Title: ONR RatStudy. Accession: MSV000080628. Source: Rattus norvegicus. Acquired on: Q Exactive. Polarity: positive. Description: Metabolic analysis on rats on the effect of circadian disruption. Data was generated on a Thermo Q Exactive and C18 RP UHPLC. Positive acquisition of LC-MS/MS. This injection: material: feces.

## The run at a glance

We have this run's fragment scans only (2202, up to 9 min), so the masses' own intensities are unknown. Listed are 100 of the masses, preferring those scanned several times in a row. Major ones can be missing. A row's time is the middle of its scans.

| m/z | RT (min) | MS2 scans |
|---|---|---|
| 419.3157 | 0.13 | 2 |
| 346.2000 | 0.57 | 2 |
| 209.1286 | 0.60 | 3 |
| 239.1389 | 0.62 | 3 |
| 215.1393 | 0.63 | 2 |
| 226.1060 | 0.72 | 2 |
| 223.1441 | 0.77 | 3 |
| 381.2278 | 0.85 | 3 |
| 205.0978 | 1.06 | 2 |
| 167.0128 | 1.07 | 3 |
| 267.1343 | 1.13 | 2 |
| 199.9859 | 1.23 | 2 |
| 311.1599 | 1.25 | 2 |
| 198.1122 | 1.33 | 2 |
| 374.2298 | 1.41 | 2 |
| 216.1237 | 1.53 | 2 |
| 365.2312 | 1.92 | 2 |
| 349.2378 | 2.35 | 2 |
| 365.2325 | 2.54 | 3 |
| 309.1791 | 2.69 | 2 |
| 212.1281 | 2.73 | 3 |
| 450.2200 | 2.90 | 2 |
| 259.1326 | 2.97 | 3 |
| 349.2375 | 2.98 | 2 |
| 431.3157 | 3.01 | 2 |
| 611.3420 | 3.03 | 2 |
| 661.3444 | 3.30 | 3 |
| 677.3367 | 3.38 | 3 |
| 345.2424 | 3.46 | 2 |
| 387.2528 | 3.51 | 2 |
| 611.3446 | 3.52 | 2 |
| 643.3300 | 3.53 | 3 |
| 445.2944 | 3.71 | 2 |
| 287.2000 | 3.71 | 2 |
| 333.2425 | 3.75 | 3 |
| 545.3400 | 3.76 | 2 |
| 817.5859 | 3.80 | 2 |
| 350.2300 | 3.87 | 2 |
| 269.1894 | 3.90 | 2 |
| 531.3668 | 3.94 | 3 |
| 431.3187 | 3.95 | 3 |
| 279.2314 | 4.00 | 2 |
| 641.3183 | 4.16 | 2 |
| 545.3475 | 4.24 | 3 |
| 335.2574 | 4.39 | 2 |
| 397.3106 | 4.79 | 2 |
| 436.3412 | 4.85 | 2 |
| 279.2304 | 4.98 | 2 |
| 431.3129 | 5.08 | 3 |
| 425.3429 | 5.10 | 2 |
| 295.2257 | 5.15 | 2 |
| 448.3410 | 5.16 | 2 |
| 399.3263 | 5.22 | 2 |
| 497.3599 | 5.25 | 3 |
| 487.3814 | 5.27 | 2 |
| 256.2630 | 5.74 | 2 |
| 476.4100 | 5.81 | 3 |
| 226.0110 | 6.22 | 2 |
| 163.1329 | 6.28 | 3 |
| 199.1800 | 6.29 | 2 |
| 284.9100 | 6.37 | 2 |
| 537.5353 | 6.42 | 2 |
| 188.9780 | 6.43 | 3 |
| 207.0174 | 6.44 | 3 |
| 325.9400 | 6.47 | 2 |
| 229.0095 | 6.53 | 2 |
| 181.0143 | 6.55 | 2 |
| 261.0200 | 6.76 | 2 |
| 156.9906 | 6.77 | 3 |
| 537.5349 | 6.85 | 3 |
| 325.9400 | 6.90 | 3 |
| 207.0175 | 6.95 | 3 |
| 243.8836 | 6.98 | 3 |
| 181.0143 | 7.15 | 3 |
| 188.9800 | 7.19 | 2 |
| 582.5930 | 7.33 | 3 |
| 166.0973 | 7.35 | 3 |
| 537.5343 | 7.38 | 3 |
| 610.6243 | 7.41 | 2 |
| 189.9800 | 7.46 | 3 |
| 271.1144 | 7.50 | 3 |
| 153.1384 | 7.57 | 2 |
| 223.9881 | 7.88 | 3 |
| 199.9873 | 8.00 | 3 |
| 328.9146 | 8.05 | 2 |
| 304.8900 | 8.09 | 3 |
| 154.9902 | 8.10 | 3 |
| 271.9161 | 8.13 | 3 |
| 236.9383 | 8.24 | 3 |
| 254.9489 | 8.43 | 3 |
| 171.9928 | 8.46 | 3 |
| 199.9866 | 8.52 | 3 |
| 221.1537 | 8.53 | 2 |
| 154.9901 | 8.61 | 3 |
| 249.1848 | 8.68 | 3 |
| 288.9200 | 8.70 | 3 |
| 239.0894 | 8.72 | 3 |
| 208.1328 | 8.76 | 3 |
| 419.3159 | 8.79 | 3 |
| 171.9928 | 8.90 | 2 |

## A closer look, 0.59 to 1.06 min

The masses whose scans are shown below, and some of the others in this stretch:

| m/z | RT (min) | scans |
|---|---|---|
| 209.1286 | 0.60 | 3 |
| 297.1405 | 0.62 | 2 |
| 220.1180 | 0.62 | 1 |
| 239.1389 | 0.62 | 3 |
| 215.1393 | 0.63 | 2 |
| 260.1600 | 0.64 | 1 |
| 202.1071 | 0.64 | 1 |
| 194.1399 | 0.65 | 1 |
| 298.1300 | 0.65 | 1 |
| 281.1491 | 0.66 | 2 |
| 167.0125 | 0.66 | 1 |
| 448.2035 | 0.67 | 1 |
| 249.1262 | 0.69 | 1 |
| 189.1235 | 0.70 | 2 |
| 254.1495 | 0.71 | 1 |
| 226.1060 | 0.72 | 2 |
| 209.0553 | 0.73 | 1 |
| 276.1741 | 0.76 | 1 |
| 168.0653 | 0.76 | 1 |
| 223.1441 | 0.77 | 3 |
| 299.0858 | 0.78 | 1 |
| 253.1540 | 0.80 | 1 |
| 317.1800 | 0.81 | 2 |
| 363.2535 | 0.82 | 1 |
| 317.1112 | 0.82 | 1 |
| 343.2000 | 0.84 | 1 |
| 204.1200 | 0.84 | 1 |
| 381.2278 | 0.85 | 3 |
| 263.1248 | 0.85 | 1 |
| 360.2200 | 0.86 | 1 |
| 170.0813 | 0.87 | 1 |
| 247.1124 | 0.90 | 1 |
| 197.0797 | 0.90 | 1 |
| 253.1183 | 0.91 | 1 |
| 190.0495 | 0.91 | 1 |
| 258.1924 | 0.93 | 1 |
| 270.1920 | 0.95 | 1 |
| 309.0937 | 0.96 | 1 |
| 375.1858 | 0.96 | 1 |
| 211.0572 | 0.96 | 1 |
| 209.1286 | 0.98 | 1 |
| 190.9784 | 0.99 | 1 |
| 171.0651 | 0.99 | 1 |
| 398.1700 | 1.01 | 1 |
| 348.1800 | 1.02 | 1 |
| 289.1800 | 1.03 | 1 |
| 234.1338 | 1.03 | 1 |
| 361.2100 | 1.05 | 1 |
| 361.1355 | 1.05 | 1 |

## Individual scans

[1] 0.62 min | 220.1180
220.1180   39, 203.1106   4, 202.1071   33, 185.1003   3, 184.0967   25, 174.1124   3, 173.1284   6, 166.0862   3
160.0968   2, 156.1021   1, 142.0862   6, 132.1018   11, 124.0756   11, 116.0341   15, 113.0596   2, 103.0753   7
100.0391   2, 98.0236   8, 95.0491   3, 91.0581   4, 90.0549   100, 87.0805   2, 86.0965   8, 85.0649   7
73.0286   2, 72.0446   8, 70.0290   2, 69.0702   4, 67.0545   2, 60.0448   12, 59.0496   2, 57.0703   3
C9H17NO5, seen as [M+H]+. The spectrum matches pantothenic acid, C(O)C(C)(C)C(O)C(=O)NCCC(=O)O (MSI level 2).
Fragment ions:
  57.0703 = C4H9+
  59.0496 = C3H7O+
  67.0545 = C5H7+
  69.0702 = C5H9+
  70.0290 = C3H4NO+
  72.0446 = C3H6NO+
  73.0286 = C3H5O2+
  85.0649 = C5H9O+
  86.0965 = C5H12N+
  87.0805 = C5H11O+
  90.0549 = C3H8NO2+
  95.0491 = C6H7O+
  98.0236 = C4H4NO2+
  100.0391 = C4H6NO2+
  103.0753 = C5H11O2+ from *C(O)C(C)(C)CO
  113.0596 = C6H9O2+
  116.0341 = C4H6NO3+ from *C(=O)NCCC(=O)O
  124.0756 = C7H10NO+
  142.0862 = C7H12NO2+
  156.1021 = C8H14NO2+
  160.0968 = C7H14NO3+ from *CNC(=O)C(O)C(C)(C)CO
  166.0862 = C9H12NO2+
  174.1124 = C8H16NO3+
  184.0967 = C9H14NO3+
  202.1071 = C9H16NO4+
  220.1180 = precursor

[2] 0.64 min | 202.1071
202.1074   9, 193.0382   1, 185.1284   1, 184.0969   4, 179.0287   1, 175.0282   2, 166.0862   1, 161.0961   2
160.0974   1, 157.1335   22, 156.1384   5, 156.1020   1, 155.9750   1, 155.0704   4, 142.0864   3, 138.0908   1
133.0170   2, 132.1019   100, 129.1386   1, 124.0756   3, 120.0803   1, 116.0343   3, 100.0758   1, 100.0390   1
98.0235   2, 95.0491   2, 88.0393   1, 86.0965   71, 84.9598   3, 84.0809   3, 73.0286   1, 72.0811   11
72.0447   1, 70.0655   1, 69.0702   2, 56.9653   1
Elutes with scan 1, and the two masses fit one molecule, C9H17NO5, as [M+H]+ there and [M+H-H2O]+ here. The ion is then C9H16NO4+.
Fragment ions:
  72.0811 = C4H10N+
  86.0965 = C5H12N+
  132.1019 = C6H14NO2+
  184.0969 = C9H14NO3+
  202.1074 = precursor

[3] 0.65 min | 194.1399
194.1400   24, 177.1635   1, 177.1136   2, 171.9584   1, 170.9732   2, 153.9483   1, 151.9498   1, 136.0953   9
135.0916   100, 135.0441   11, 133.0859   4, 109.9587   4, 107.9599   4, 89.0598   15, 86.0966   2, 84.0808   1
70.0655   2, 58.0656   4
Likely formula C9H15N5 ([M+H]+, ion C9H16N5+). (p = 0.91).
Fragment ions:
  58.0656 = C3H8N+
  135.0916 = C8H11N2+
  194.1400 = precursor

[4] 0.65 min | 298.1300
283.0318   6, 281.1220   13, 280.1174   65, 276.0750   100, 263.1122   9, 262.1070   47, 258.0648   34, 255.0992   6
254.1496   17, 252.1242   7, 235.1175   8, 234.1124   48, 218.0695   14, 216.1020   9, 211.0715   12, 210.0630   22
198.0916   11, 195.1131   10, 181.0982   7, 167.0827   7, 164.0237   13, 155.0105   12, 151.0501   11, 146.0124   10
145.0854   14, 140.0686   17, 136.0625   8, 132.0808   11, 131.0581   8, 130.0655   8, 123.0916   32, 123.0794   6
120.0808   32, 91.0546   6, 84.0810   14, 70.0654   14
Low-mass fragments fit 132.0808 C9H10N+, 130.0655 C9H8N+, 123.0916 C7H11N2+, 120.0808 C8H10N+, 91.0546 C7H7+, 84.0810 C5H10N+, 70.0654 C4H8N+. Often a marker: 120.0808 (phenylalanine immonium); isomers are possible.

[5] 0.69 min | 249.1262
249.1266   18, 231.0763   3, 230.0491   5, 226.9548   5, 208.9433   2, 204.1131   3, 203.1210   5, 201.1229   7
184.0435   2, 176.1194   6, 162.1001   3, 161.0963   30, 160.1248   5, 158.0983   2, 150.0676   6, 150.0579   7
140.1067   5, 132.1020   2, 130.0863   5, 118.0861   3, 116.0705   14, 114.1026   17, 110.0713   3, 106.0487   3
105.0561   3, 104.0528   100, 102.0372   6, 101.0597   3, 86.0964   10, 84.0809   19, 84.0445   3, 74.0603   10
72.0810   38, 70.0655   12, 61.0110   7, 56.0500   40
C10H20N2O3S, [M+H]+: met-val or an isomer (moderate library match). OC(=O)C(NC(=O)C(N)CCSC)C(C)C.
Fragment ions:
  56.0500 = C3H6N+
  61.0110 = C2H5S+
  70.0655 = C4H8N+
  72.0810 = C4H10N+
  74.0603 = C3H8NO+
  84.0445 = C4H6NO+
  84.0809 = C5H10N+
  86.0964 = C5H12N+
  104.0528 = C4H10NS+
  116.0705 = C5H10NO2+
  118.0861 = C5H12NO2+
  201.1229 = C9H17N2O3+
  203.1210 = C9H19N2OS+
  249.1266 = precursor

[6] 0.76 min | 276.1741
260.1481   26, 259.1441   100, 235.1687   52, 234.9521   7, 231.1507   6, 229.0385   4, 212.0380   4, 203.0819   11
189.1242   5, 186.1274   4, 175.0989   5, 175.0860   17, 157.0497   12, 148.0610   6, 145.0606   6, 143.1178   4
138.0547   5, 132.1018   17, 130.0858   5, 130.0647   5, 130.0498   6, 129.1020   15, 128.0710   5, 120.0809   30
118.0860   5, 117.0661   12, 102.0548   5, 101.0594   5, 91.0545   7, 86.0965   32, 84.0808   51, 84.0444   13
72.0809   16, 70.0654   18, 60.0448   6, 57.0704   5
Low-mass fragments fit 128.0710 C6H10NO2+, 120.0809 C8H10N+, 91.0545 C7H7+, 86.0965 C5H12N+, 84.0808 C5H10N+, 84.0444 C4H6NO+, 72.0809 C4H10N+, 70.0654 C4H8N+, 60.0448 C2H6NO+. Often a marker: 120.0809 (phenylalanine immonium), 86.0965 (leucine or isoleucine immonium), 84.0808 (lysine or pipecolate immonium); isomers are possible.

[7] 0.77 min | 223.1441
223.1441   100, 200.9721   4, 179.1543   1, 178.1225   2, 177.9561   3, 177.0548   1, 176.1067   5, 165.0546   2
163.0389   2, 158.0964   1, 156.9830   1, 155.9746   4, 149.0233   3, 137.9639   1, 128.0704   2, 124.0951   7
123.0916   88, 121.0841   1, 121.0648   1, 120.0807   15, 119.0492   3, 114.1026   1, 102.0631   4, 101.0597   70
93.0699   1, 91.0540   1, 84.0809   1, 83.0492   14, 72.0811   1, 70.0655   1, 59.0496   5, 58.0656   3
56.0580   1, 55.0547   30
Ion formula C12H19N2O2+; adduct and structure open. (p = 0.97).
Fragment ions:
  55.0547 = C4H7+
  59.0496 = C3H7O+
  83.0492 = C5H7O+
  101.0597 = C5H9O2+
  120.0807 = C8H10N+
  123.0916 = C7H11N2+
  176.1067 = C11H14NO+
  223.1441 = precursor

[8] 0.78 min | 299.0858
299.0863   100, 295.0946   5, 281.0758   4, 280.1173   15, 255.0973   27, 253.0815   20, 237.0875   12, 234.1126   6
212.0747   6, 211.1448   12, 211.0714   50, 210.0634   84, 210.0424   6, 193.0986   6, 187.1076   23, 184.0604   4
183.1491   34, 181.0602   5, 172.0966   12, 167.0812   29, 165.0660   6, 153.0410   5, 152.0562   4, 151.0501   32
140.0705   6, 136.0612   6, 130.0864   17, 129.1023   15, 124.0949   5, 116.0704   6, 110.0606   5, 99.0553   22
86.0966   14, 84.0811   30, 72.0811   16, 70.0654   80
Likely formula C12H14N2O7 ([M+H]+, ion C12H15N2O7+). (p = 0.75).
Candidates for C12H14N2O7 [M+H]+, with the chance of each:
  O=C(O)C1=NC(C(=O)O)CC(C=CNC(CO)C(=O)O)=C1 (in silico) (0.22)
  not listed (0.78)
Fragment ions:
  70.0654 = C4H8N+
  72.0811 = C4H10N+
  84.0811 = C5H10N+
  99.0553 = C4H7N2O+
  110.0606 = C6H8NO+
  116.0704 = C5H10NO2+
  130.0864 = C6H12NO2+
  136.0612 = C4H10NO4+
  140.0705 = C7H10NO2+
  151.0501 = C7H7N2O2+
  165.0660 = C8H9N2O2+
  167.0812 = C8H11N2O2+
  181.0602 = C8H9N2O3+
  184.0604 = C8H10NO4+
  210.0634 = C9H10N2O4+•
  211.0714 = C9H11N2O4+
  237.0875 = C11H13N2O4+
  253.0815 = C11H13N2O5+
  255.0973 = C11H15N2O5+
  281.0758 = C12H13N2O6+
  299.0863 = precursor

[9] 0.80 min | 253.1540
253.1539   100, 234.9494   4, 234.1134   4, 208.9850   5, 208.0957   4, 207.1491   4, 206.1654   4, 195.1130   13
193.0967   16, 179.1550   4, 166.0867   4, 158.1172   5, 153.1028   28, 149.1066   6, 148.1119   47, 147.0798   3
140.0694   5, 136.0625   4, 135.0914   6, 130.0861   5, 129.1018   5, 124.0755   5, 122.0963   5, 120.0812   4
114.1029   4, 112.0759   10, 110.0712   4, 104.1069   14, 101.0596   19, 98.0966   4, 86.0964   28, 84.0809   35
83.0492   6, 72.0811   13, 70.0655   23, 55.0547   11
Best formula C13H20N2O3 as [M+H]+; not identified further.
Fragment ions:
  55.0547 = C4H7+
  70.0655 = C4H8N+
  72.0811 = C4H10N+
  83.0492 = C5H7O+
  84.0809 = C5H10N+
  86.0964 = C5H12N+
  98.0966 = C6H12N+
  101.0596 = C5H9O2+
  104.1069 = C5H14NO+
  112.0759 = C6H10NO+
  120.0812 = C8H10N+
  122.0963 = C8H12N+
  124.0755 = C7H10NO+
  129.1018 = C6H13N2O+
  130.0861 = C6H12NO2+
  135.0914 = C8H11N2+
  147.0798 = C10H11O+
  148.1119 = C10H14N+
  149.1066 = C9H13N2+
  153.1028 = C8H13N2O+
  158.1172 = C8H16NO2+
  166.0867 = C9H12NO2+
  179.1550 = C11H19N2+
  193.0967 = C10H13N2O2+
  195.1130 = C10H15N2O2+
  207.1491 = C12H19N2O+
  208.0957 = C11H14NO3+
  253.1539 = precursor

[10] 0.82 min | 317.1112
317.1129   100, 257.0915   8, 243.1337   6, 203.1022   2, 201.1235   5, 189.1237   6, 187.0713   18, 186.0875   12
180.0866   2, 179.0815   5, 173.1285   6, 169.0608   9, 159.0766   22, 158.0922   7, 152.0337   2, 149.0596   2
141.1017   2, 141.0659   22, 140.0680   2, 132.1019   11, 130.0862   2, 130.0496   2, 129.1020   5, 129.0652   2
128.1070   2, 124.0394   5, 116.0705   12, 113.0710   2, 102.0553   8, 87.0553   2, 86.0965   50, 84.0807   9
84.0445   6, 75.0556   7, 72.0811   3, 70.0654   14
Low-mass fragments fit 169.0608 C7H9N2O3+, 159.0766 C6H11N2O3+, 158.0922 C6H12N3O2+, 141.0659 C6H9N2O2+, 132.1019 C6H14NO2+, 124.0394 C6H6NO2+, 116.0705 C5H10NO2+, 102.0553 C4H8NO2+, 86.0965 C5H12N+, 84.0807 C5H10N+, 84.0445 C4H6NO+, 75.0556 C2H7N2O+, 72.0811 C4H10N+, 70.0654 C4H8N+. Often a marker: 86.0965 (leucine or isoleucine immonium), 84.0807 (lysine or pipecolate immonium), 70.0654 (proline immonium); isomers are possible.

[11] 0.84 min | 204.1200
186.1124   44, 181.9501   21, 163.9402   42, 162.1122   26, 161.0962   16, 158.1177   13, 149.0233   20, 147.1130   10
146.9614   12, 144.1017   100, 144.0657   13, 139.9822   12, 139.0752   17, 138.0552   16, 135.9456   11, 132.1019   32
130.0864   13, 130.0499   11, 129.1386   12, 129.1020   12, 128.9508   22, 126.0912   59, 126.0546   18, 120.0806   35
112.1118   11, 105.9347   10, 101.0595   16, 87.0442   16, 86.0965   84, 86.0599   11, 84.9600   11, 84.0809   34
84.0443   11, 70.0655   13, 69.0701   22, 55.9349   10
Low-mass fragments fit 147.1130 C6H15N2O2+, 144.0657 C6H10NO3+, 132.1019 C6H14NO2+, 130.0864 C6H12NO2+, 130.0499 C5H8NO3+.

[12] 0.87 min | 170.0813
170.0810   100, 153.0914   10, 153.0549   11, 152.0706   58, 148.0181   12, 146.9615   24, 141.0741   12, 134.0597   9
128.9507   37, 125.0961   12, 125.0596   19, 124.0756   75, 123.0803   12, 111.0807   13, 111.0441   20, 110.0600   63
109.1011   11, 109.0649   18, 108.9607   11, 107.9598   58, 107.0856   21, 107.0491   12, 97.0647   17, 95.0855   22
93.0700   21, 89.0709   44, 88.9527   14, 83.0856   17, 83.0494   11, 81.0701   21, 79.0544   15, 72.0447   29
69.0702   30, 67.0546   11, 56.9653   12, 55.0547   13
Ion formula C8H12NO3+; adduct and structure open. (p = 0.99).
Fragment ions:
  55.0547 = C4H7+
  67.0546 = C5H7+
  69.0702 = C5H9+
  72.0447 = C3H6NO+
  79.0544 = C6H7+
  81.0701 = C6H9+
  83.0494 = C5H7O+
  83.0856 = C6H11+
  93.0700 = C7H9+
  95.0855 = C7H11+
  97.0647 = C6H9O+
  107.0491 = C7H7O+
  109.0649 = C7H9O+
  110.0600 = C6H8NO+
  111.0441 = C6H7O2+
  111.0807 = C7H11O+
  124.0756 = C7H10NO+
  125.0596 = C7H9O2+
  134.0597 = C8H8NO+
  152.0706 = C8H10NO2+
  153.0549 = C8H9O3+
  170.0810 = precursor

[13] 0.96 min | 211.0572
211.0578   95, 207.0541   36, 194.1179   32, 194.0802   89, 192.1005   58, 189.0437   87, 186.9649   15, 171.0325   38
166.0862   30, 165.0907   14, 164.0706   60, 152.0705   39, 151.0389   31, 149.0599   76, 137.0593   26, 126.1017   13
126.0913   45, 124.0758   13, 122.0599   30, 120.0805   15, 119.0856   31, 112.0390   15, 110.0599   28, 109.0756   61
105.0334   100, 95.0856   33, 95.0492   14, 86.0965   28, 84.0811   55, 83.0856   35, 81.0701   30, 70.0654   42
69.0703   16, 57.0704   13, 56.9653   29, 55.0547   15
Low-mass fragments fit 95.0492 C6H7O+, 83.0856 C6H11+, 81.0701 C6H9+, 69.0703 C5H9+, 57.0704 C4H9+, 55.0547 C4H7+.

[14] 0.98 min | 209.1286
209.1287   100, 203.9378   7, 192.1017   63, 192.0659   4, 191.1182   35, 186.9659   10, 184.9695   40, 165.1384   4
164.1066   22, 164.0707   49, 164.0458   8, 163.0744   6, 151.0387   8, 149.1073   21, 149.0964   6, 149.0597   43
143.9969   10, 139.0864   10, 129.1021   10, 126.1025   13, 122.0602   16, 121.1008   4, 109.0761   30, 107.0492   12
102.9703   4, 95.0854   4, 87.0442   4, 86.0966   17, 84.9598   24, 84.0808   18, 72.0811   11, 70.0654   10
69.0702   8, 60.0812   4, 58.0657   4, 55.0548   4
Best ion formula, uncertain: C11H17N2O2+. A better scan would help confirm this. (p = 0.89).
Fragment ions:
  55.0548 = C4H7+
  58.0657 = C3H8N+
  60.0812 = C3H10N+
  69.0702 = C5H9+
  70.0654 = C4H8N+
  72.0811 = C4H10N+
  84.0808 = C5H10N+
  86.0966 = C5H12N+
  87.0442 = C4H7O2+
  95.0854 = C7H11+
  107.0492 = C7H7O+
  109.0761 = C6H9N2+
  121.1008 = C9H13+
  122.0602 = C7H8NO+
  129.1021 = C6H13N2O+
  139.0864 = C7H11N2O+
  149.0597 = C9H9O2+
  149.0964 = C10H13O+
  149.1073 = C9H13N2+
  163.0744 = C10H11O2+
  164.0707 = C9H10NO2+
  164.1066 = C10H14NO+
  165.1384 = C10H17N2+
  191.1182 = C11H15N2O+
  192.1017 = C11H14NO2+
  209.1287 = precursor

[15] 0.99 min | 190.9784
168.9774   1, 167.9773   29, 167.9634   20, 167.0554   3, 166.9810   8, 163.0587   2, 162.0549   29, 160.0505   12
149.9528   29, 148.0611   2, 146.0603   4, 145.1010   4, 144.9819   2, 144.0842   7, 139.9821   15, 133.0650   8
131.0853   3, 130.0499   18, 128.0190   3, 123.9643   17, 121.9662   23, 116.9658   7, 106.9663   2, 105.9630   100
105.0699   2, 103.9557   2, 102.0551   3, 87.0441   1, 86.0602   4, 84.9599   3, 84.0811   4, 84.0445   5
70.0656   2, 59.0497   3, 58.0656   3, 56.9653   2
Probably not a sample metabolite as such: calcium adduct ion, CaC3H7N2O3S+. (p = 0.57)

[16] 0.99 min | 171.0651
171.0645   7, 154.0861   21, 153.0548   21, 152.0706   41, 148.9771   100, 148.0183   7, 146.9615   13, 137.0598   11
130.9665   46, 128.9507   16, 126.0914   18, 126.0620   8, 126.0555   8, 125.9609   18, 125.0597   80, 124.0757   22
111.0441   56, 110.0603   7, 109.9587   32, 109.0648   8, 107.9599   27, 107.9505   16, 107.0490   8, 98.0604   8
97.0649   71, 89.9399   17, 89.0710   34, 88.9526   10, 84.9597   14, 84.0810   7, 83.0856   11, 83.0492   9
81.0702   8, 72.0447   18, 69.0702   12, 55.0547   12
Likely formula C8H10O4 ([M+H]+, ion C8H11O4+). Much of the strong signal is not assigned to this ion.

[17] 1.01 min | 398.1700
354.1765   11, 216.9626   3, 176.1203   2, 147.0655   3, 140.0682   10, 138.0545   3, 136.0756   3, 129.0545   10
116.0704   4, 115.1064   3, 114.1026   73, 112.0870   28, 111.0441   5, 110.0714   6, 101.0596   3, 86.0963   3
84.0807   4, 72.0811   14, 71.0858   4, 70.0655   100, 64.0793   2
Tentative formulas, best first: C21H24N3O5+, score 0.33. Low-mass fragments fit 72.0811 C4H10N+, 70.0655 C4H8N+. Often a marker: 70.0655 (proline immonium); isomers are possible.

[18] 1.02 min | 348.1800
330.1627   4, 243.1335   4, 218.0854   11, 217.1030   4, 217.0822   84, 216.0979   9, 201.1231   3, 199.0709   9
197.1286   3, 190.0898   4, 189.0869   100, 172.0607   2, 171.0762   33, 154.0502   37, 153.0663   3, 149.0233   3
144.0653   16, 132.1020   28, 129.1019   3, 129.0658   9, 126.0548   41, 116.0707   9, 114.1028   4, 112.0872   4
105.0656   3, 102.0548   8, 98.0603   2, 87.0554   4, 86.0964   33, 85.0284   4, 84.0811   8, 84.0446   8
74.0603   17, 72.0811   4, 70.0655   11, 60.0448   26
Low-mass fragments fit 171.0762 C7H11N2O3+, 154.0502 C7H8NO3+, 144.0653 C6H10NO3+, 132.1020 C6H14NO2+, 129.0658 C5H9N2O2+, 116.0707 C5H10NO2+, 102.0548 C4H8NO2+, 86.0964 C5H12N+, 84.0811 C5H10N+, 84.0446 C4H6NO+, 74.0603 C3H8NO+, 70.0655 C4H8N+, 60.0448 C2H6NO+. Often a marker: 86.0964 (leucine or isoleucine immonium); isomers are possible.

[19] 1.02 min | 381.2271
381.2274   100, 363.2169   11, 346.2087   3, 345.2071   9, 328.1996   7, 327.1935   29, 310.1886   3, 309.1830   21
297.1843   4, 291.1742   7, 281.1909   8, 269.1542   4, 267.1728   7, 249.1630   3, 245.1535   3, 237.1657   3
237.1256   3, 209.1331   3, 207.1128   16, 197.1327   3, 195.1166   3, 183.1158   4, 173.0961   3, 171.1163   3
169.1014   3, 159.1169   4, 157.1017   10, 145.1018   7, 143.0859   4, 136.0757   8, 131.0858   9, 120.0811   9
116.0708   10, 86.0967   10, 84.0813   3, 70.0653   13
Tentative formulas, best first: C22H29N4O2+, score 0.44. Losses from the precursor: H2O to 363.2169, 2 H2O to 345.2071. Low-mass fragments fit 171.1163 C13H15+, 169.1014 C13H13+, 159.1169 C12H15+, 157.1017 C12H13+, 145.1018 C11H13+, 143.0859 C11H11+, 131.0858 C10H11+, 120.0811 C8H10N+, 116.0708 C5H10NO2+, 86.0967 C5H12N+, 84.0813 C5H10N+, 70.0653 C4H8N+. Often a marker: 120.0811 (phenylalanine immonium), 86.0967 (leucine or isoleucine immonium), 70.0653 (proline immonium); isomers are possible.

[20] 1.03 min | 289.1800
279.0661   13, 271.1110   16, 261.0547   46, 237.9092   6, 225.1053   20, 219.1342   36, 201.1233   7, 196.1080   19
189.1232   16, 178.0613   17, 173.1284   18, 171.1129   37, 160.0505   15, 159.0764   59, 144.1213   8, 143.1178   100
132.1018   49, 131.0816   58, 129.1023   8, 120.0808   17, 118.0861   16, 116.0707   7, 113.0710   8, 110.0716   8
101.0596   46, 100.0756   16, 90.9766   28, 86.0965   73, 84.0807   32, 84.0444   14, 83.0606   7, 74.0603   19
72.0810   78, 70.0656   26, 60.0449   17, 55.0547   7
Low-mass fragments fit 129.1023 C6H13N2O+, 113.0710 C5H9N2O+, 86.0965 C5H12N+, 84.0807 C5H10N+, 84.0444 C4H6NO+, 83.0606 C4H7N2+, 74.0603 C3H8NO+, 72.0810 C4H10N+, 70.0656 C4H8N+, 60.0449 C2H6NO+, 55.0547 C4H7+. Often a marker: 86.0965 (leucine or isoleucine immonium), 84.0807 (lysine or pipecolate immonium), 70.0656 (proline immonium); isomers are possible.

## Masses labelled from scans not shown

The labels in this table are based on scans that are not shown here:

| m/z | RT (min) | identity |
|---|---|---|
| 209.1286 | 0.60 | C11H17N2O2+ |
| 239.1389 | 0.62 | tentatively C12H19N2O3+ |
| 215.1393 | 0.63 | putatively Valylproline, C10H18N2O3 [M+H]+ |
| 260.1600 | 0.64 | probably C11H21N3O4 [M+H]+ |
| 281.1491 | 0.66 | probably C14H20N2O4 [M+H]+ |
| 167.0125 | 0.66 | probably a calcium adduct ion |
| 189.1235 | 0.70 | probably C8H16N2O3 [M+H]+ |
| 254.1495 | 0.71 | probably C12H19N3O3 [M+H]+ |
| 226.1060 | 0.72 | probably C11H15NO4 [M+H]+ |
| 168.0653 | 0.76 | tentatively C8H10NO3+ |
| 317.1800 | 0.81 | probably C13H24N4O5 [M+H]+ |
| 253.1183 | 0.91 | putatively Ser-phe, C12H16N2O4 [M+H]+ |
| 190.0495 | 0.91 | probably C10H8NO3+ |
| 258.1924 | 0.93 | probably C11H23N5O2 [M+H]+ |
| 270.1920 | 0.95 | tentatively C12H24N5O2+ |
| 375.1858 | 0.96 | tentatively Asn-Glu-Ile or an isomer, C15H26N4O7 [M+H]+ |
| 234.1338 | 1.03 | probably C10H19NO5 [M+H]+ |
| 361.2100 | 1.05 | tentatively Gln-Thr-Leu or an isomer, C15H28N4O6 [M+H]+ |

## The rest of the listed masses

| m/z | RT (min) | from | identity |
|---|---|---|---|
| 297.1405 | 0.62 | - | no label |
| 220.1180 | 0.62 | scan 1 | putatively pantothenic acid, C9H17NO5 [M+H]+ |
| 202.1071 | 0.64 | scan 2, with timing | probably [M+H-H2O]+ of the molecule that gives 220.1180 (putatively pantothenic acid) |
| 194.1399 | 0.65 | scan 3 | probably C9H15N5 [M+H]+ |
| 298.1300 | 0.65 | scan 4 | no label |
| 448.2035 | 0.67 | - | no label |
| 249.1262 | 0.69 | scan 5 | tentatively met-val or an isomer, C10H20N2O3S [M+H]+ |
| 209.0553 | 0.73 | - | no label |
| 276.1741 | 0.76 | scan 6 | no label |
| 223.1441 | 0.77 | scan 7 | C12H19N2O2+ |
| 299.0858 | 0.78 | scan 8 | probably C12H14N2O7 [M+H]+ |
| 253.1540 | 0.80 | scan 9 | probably C13H20N2O3 [M+H]+ |
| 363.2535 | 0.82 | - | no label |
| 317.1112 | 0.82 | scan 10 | no label |
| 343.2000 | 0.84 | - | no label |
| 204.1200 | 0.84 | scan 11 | no label |
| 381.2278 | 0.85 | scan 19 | no label |
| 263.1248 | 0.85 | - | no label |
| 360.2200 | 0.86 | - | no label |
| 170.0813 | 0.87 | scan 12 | C8H12NO3+ |
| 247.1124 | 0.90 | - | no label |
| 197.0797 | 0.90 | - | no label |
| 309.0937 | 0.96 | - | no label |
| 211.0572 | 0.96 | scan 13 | no label |
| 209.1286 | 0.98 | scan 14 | tentatively C11H17N2O2+ |
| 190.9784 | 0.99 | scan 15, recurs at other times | probably a calcium adduct ion (perhaps background, or a peak's tail) |
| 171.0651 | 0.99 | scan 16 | probably C8H10O4 [M+H]+ (the spectrum may be mixed) |
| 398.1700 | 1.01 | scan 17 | no label |
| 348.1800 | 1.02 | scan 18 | no label |
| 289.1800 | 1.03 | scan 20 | no label |
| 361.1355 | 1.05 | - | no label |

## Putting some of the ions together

- At 0.62 min, 2 masses probably come from one molecule, putatively pantothenic acid (C9H17NO5): 220.1180 [M+H]+ and 202.1071 [M+H-H2O]+.